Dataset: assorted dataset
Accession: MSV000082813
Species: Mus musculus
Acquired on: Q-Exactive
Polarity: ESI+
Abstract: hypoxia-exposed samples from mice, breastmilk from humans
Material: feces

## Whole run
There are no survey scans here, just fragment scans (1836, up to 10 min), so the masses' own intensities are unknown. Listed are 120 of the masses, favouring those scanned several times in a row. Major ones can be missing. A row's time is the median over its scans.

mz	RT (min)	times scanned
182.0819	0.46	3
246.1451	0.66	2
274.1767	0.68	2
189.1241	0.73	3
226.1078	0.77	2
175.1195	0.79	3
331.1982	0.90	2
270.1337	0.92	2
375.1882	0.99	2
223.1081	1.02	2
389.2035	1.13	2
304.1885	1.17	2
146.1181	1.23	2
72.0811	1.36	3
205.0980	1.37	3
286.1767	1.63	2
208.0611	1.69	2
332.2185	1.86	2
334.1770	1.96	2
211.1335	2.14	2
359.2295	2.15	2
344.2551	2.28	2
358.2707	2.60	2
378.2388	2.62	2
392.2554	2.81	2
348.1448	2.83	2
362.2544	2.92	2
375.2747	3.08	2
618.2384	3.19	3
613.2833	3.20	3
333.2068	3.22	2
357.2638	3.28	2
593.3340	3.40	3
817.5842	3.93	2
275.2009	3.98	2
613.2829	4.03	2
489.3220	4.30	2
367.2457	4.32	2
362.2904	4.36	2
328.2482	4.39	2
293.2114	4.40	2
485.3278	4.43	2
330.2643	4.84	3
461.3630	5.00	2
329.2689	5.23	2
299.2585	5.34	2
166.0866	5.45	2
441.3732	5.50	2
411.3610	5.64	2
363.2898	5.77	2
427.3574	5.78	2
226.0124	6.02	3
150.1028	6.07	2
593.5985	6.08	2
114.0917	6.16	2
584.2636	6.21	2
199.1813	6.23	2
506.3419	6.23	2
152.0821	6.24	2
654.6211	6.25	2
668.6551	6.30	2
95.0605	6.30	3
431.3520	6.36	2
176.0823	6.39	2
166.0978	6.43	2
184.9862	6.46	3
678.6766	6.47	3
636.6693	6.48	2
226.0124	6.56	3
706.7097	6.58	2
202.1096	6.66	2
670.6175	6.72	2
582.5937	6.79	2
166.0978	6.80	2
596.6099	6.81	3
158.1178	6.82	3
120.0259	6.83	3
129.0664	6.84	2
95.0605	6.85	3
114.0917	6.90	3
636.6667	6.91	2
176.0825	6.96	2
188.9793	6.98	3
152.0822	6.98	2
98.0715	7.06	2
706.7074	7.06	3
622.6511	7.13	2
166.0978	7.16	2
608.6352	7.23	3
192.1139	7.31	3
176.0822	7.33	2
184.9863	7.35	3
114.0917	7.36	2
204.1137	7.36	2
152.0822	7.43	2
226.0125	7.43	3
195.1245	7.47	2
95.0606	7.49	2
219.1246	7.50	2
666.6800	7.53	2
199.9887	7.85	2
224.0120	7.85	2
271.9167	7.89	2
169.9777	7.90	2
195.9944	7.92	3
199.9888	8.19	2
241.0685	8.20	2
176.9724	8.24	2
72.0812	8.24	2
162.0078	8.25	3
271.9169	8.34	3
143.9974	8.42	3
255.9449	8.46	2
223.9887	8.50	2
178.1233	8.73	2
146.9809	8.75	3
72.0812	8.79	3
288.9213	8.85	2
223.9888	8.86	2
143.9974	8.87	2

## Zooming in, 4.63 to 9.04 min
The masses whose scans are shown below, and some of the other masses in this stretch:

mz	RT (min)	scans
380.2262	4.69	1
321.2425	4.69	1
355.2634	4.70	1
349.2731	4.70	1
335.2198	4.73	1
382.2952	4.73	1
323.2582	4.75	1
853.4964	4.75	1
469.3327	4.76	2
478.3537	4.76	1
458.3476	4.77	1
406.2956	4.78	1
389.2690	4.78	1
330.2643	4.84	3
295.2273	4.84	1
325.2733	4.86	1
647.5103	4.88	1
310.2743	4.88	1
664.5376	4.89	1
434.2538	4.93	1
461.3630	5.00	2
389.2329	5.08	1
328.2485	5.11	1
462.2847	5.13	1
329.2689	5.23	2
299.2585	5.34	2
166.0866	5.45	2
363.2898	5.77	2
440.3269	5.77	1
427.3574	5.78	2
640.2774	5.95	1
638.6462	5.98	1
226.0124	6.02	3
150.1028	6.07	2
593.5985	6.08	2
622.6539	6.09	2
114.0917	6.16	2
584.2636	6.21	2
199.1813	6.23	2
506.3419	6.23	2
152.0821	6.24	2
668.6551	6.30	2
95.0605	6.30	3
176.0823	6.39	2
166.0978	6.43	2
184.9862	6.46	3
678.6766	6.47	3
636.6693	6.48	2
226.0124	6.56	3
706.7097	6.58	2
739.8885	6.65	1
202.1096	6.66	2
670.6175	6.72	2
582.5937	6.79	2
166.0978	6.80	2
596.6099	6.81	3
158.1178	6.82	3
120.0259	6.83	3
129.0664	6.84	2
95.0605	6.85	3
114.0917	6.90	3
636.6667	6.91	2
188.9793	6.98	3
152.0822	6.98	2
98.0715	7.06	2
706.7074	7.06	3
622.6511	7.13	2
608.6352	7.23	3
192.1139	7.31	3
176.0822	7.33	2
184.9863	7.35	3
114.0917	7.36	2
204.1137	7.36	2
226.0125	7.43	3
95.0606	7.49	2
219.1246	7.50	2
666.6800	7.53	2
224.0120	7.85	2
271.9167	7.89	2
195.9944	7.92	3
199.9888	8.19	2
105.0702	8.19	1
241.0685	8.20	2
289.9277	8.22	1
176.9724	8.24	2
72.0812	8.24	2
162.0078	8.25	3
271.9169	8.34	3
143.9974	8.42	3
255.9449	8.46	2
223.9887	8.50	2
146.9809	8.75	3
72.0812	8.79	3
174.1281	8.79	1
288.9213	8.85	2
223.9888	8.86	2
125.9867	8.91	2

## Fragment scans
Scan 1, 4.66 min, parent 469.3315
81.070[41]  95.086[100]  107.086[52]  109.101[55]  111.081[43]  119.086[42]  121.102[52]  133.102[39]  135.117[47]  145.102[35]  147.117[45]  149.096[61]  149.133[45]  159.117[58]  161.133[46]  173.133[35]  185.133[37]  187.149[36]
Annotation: The ion is C30H45O4+. Class: Prenol lipids.

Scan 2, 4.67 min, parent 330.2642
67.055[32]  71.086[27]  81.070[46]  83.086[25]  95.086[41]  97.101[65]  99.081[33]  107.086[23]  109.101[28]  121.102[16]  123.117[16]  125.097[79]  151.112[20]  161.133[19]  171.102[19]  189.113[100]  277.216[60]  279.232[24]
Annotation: The ion is C18H36NO4+. Class: Fatty Acyls.

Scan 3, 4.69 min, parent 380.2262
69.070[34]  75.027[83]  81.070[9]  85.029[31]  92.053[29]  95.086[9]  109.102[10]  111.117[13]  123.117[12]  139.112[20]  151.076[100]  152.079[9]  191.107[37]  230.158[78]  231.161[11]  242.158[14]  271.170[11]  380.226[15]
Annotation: Ion C21H34NO3S+, likely [M+H]+ of C21H33NO3S; structure open.
Ranked candidates for C21H33NO3S [M+H]+:
  21% CSCCNC(=O)C(C)CCCC1(C)CCc2cc(O)c(C)c(C)c2O1 (in silico)
  79% not listed

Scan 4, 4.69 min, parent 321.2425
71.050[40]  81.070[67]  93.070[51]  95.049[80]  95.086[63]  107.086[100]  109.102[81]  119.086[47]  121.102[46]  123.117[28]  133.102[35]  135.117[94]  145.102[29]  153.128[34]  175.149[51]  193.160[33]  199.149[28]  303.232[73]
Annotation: Ion C20H33O3+, likely [M+H]+ of C20H32O3; structure open.

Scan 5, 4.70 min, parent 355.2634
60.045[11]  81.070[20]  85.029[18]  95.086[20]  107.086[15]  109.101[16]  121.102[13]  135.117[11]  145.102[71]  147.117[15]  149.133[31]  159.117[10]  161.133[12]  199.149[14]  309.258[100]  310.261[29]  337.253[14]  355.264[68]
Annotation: The ion is C24H35O2+. Class: Steroids and steroid derivatives. Possibly formed in the source.

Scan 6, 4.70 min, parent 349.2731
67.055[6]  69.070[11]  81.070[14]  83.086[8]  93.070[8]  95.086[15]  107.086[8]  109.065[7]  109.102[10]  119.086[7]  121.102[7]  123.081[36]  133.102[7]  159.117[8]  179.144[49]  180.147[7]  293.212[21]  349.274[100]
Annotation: Ion C22H37O3+; neutral C22H36O3, RDBE 5; structure open.

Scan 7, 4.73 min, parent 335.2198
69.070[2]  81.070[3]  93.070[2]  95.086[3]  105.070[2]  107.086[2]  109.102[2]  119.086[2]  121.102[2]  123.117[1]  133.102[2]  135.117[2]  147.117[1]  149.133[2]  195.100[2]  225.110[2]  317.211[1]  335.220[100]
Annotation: Ion formula probably C18H32NaO4+.

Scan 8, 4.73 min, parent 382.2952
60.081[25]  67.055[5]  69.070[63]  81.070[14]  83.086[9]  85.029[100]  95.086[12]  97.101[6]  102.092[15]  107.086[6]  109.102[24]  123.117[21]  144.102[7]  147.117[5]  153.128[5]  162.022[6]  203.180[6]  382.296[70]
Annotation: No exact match. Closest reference: CAR 18:2 ([M+H]+ 424.3421), shifted by -42.0470 (-C3H6). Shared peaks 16, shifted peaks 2. Likely C22H39NO4, observed as [M+H]+. The scaffold is a hypothesis.

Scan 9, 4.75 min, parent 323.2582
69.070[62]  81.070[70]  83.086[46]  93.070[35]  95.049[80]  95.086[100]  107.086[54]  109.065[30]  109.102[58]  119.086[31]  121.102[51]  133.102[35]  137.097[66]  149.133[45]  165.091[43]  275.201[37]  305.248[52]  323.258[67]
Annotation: The ion is C20H35O3+.

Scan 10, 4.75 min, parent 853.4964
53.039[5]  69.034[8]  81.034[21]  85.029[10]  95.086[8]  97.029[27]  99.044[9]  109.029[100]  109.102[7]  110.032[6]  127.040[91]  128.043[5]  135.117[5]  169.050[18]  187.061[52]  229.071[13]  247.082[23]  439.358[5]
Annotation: Ion C45H73O15+, likely [M+H]+ of C45H72O15; structure open.

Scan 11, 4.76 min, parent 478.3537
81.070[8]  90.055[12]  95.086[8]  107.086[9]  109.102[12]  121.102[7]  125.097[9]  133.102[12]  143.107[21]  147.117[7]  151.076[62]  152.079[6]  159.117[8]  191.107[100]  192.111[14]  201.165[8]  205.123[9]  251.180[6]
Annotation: The ion is C28H48NO5+. Class: Prenol lipids.

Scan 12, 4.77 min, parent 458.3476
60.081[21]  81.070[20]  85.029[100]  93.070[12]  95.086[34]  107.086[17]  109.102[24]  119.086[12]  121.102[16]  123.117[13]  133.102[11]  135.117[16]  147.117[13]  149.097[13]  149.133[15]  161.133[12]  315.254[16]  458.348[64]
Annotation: Level 3: CAR 18:1;O2 | C25H47NO6 | [M+H]+.

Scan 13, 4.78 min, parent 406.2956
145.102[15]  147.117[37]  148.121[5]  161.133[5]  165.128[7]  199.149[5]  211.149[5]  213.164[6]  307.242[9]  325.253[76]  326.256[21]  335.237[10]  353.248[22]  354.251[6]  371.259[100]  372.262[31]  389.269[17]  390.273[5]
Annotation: The ion is C24H40NO4+. Class: Steroids and steroid derivatives.

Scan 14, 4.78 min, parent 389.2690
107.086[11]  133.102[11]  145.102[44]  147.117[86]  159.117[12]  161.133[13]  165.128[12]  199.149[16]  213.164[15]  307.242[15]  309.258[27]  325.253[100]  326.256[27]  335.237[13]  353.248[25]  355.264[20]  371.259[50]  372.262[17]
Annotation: The ion is C24H37O4+. Class: Steroids and steroid derivatives.

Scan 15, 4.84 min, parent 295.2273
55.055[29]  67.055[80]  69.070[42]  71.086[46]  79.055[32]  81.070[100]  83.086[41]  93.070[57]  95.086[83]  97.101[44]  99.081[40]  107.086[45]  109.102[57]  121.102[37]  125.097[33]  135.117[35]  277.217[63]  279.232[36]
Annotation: The ion is C18H31O3+.

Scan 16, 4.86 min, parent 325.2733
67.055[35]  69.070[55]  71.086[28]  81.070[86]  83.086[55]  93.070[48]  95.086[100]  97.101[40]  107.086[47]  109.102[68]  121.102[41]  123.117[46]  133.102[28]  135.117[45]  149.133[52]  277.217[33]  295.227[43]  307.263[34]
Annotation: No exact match. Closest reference: FA 18:1;O2 ([M+H-H2O]+ 297.2424), shifted by +28.0313 (+C2H4). (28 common, 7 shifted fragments) That gives C20H37O3+. Likely change: C2H4 more (chain two carbons longer, or two methyls). Treat the relationship as a lead only.

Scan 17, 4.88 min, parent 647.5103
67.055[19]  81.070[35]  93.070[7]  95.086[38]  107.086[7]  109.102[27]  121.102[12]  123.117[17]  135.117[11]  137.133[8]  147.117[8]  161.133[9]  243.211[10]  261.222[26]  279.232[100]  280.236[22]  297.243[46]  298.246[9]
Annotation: The ion is C36H71O9+. This ion alone may not settle the call.

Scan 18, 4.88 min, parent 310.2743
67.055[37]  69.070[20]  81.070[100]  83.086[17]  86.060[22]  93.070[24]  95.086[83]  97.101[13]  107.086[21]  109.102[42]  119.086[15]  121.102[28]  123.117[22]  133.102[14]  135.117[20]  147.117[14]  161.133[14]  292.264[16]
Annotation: The ion is C19H36NO2+.

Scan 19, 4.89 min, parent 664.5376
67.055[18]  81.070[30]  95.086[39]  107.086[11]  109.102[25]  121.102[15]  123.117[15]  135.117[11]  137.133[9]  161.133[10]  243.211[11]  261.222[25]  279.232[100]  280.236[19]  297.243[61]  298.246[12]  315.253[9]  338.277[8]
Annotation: Ion C36H74NO9+, likely [M+NH4]+ of C36H70O9; structure open.

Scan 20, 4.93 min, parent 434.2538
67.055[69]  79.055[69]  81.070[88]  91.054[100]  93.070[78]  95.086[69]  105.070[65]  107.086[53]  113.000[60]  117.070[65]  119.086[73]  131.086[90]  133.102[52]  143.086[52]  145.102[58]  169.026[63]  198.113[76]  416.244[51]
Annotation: Ion C24H36NO6+, likely [M+H]+ of C24H35NO6; structure open.

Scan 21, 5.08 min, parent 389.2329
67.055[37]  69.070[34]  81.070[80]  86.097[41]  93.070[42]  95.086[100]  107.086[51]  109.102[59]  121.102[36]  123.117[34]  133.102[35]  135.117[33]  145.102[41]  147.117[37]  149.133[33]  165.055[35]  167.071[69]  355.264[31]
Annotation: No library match. No formula scored well. Small ions: 109.102 C8H13+, 107.086 C8H11+, 95.086 C7H11+, 93.070 C7H9+, 81.070 C6H9+.

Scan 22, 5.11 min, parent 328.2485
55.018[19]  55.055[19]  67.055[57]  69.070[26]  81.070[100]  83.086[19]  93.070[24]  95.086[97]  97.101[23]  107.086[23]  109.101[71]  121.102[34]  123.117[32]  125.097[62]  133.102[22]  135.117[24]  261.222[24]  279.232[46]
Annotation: The ion is C18H34NO4+. Class: Fatty Acyls.

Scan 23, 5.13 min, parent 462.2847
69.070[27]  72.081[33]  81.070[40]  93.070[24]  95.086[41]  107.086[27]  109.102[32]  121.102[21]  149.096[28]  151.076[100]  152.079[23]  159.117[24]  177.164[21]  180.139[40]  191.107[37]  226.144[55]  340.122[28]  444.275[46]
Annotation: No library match. Formula candidates: C26H40NO6+, score 0.90. Neutral losses: H2O to 444.275. Small ions: 149.096 C10H13O+, 109.102 C8H13+, 95.086 C7H11+, 81.070 C6H9+, 72.081 C4H10N+.

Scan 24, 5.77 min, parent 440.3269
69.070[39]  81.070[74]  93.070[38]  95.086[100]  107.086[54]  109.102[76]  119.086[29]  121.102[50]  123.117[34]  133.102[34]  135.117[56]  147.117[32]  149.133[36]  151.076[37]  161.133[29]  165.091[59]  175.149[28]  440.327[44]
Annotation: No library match. Formula candidates: C27H42N3O2+, score 0.12. Small ions: 135.117 C10H15+, 109.102 C8H13+, 107.086 C8H11+, 95.086 C7H11+, 81.070 C6H9+.

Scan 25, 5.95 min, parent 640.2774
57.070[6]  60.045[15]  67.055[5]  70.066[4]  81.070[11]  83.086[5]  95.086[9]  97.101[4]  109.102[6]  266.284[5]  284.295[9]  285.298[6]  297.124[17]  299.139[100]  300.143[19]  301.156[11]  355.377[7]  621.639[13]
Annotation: Ion formula probably C35H38N5O7+.

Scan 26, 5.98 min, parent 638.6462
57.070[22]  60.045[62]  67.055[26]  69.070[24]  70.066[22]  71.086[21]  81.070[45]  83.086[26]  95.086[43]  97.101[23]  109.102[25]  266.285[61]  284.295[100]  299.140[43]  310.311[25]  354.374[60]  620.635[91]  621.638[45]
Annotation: Tentatively the lipid Cer 41:0;O2 (C41H83NO3, [M+H]+).

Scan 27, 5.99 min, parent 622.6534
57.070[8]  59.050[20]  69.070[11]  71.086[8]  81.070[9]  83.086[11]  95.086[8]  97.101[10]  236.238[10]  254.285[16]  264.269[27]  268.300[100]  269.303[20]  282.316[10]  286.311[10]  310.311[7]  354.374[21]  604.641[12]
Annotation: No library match. No formula scored well. Small ions: 97.101 C7H13+, 83.086 C6H11+, 81.070 C6H9+, 69.070 C5H9+, 59.050 C3H7O+.

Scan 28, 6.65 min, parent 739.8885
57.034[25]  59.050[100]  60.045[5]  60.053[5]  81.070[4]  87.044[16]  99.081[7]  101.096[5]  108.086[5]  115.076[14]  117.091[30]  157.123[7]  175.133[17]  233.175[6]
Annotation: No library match. No formula scored well. Small ions: 117.091 C6H13O2+, 115.076 C6H11O2+, 87.044 C4H7O2+, 59.050 C3H7O+, 57.034 C3H5O+.

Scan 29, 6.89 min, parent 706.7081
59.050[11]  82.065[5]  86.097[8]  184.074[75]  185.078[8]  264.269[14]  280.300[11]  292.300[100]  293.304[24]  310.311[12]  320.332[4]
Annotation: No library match. No formula scored well. Small ions: 86.097 C5H12N+, 59.050 C3H7O+.

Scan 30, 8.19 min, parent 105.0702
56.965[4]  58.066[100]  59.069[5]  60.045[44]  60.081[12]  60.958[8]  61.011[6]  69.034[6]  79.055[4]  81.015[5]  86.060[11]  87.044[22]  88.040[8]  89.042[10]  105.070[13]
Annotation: Ion formula probably C8H9+. Possibly formed in the source. Much of the strong signal is not assigned to this ion.

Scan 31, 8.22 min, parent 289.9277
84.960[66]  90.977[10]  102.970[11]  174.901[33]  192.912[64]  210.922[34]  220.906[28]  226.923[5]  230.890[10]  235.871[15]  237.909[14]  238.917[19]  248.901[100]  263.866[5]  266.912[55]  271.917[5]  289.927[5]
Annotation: Reads as inorganic or metal-containing ion.

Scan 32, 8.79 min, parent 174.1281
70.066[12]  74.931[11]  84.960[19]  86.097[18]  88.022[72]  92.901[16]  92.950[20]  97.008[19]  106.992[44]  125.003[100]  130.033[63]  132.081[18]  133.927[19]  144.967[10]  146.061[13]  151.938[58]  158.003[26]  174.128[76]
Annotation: Ion formula probably C12H16N+. The call may need more than this one scan. Much of the strong signal is not assigned to this ion.

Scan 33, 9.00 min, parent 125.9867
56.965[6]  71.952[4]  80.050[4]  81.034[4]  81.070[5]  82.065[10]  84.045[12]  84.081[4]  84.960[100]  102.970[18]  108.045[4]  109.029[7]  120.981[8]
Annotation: Likely calcium adduct ion: CaC3H4NO2+.

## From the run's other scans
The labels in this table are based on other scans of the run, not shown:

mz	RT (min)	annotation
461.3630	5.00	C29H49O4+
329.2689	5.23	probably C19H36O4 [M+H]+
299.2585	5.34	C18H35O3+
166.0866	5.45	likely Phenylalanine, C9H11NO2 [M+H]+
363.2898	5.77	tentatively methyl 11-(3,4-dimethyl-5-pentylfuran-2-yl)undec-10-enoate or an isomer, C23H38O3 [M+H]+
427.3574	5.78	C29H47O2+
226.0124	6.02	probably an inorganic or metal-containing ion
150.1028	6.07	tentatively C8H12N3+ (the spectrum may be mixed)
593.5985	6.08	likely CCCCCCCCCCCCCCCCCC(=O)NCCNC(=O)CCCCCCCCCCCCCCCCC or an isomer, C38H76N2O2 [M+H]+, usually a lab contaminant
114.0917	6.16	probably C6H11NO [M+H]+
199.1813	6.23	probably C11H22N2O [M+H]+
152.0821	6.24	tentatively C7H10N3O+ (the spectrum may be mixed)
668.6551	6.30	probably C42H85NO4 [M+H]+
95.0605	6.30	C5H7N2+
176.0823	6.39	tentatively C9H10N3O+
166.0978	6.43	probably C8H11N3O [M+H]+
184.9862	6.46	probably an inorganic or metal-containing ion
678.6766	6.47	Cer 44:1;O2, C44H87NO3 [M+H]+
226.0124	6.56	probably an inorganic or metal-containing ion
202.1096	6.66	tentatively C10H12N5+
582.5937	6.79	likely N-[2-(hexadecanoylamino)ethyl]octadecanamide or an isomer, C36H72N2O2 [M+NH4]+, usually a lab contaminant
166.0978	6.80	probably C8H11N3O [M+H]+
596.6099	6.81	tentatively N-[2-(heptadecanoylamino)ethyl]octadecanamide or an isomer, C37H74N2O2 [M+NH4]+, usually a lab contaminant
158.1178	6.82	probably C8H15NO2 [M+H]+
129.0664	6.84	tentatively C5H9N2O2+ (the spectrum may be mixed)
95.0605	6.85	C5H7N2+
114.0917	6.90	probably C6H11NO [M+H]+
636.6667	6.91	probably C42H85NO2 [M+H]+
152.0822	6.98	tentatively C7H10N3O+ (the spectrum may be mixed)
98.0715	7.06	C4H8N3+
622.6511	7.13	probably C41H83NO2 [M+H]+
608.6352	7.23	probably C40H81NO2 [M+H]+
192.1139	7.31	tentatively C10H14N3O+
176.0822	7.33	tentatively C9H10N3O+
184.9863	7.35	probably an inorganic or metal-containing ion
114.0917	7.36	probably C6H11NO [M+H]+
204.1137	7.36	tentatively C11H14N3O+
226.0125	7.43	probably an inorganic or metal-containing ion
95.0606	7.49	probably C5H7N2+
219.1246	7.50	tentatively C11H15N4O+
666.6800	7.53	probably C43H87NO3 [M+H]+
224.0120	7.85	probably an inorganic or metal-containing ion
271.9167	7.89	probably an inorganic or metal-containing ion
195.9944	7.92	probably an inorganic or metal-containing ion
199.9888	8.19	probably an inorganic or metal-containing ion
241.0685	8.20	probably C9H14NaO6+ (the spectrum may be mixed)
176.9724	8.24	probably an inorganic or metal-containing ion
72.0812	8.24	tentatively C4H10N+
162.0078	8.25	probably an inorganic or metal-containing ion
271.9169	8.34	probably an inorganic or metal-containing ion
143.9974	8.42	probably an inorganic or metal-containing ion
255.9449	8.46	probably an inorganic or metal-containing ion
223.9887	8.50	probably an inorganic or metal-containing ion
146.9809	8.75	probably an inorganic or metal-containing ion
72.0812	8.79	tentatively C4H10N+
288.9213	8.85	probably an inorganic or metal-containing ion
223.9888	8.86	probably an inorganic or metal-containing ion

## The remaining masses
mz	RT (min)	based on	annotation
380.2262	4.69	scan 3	probably C21H33NO3S [M+H]+
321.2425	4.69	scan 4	probably C20H32O3 [M+H]+
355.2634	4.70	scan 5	C24H35O2+
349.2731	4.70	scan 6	C22H37O3+
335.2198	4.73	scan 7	tentatively C18H32NaO4+
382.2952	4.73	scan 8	probably C22H39NO4 [M+H]+
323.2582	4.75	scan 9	C20H35O3+
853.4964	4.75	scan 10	probably C45H72O15 [M+H]+
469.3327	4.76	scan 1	C30H45O4+
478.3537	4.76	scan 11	C28H48NO5+
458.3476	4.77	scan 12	CAR 18:1;O2, C25H47NO6 [M+H]+
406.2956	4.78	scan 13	C24H40NO4+
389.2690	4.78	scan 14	C24H37O4+
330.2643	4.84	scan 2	C18H36NO4+
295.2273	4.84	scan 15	C18H31O3+
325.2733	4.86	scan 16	C20H37O3+
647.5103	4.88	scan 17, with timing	probably [M+H]+ of the molecule that gives 664.5376 (C36H70O9)
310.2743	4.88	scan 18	C19H36NO2+
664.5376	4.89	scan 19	probably C36H70O9 [M+NH4]+
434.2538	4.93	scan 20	probably C24H35NO6 [M+H]+
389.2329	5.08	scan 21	not assigned
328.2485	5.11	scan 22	C18H34NO4+
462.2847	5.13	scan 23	not assigned
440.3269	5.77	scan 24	not assigned
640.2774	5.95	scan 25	tentatively C35H38N5O7+
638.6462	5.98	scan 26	tentatively Cer 41:0;O2, C41H83NO3 [M+H]+
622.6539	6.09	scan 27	not assigned
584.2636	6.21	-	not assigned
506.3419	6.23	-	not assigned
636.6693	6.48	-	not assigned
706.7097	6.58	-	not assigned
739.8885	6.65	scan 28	not assigned
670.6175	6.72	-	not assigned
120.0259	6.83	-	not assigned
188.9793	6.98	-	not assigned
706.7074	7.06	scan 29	not assigned
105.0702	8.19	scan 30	tentatively C8H9+ (the spectrum may be mixed)
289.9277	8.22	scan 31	probably an inorganic or metal-containing ion
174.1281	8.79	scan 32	tentatively C12H16N+ (the spectrum may be mixed)
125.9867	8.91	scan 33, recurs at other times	probably a calcium adduct ion (perhaps background, or a peak's tail)

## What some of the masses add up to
- At 4.89 min, 2 masses probably come from one molecule, C36H70O9: 664.5376 [M+NH4]+ and 647.5103 [M+H]+.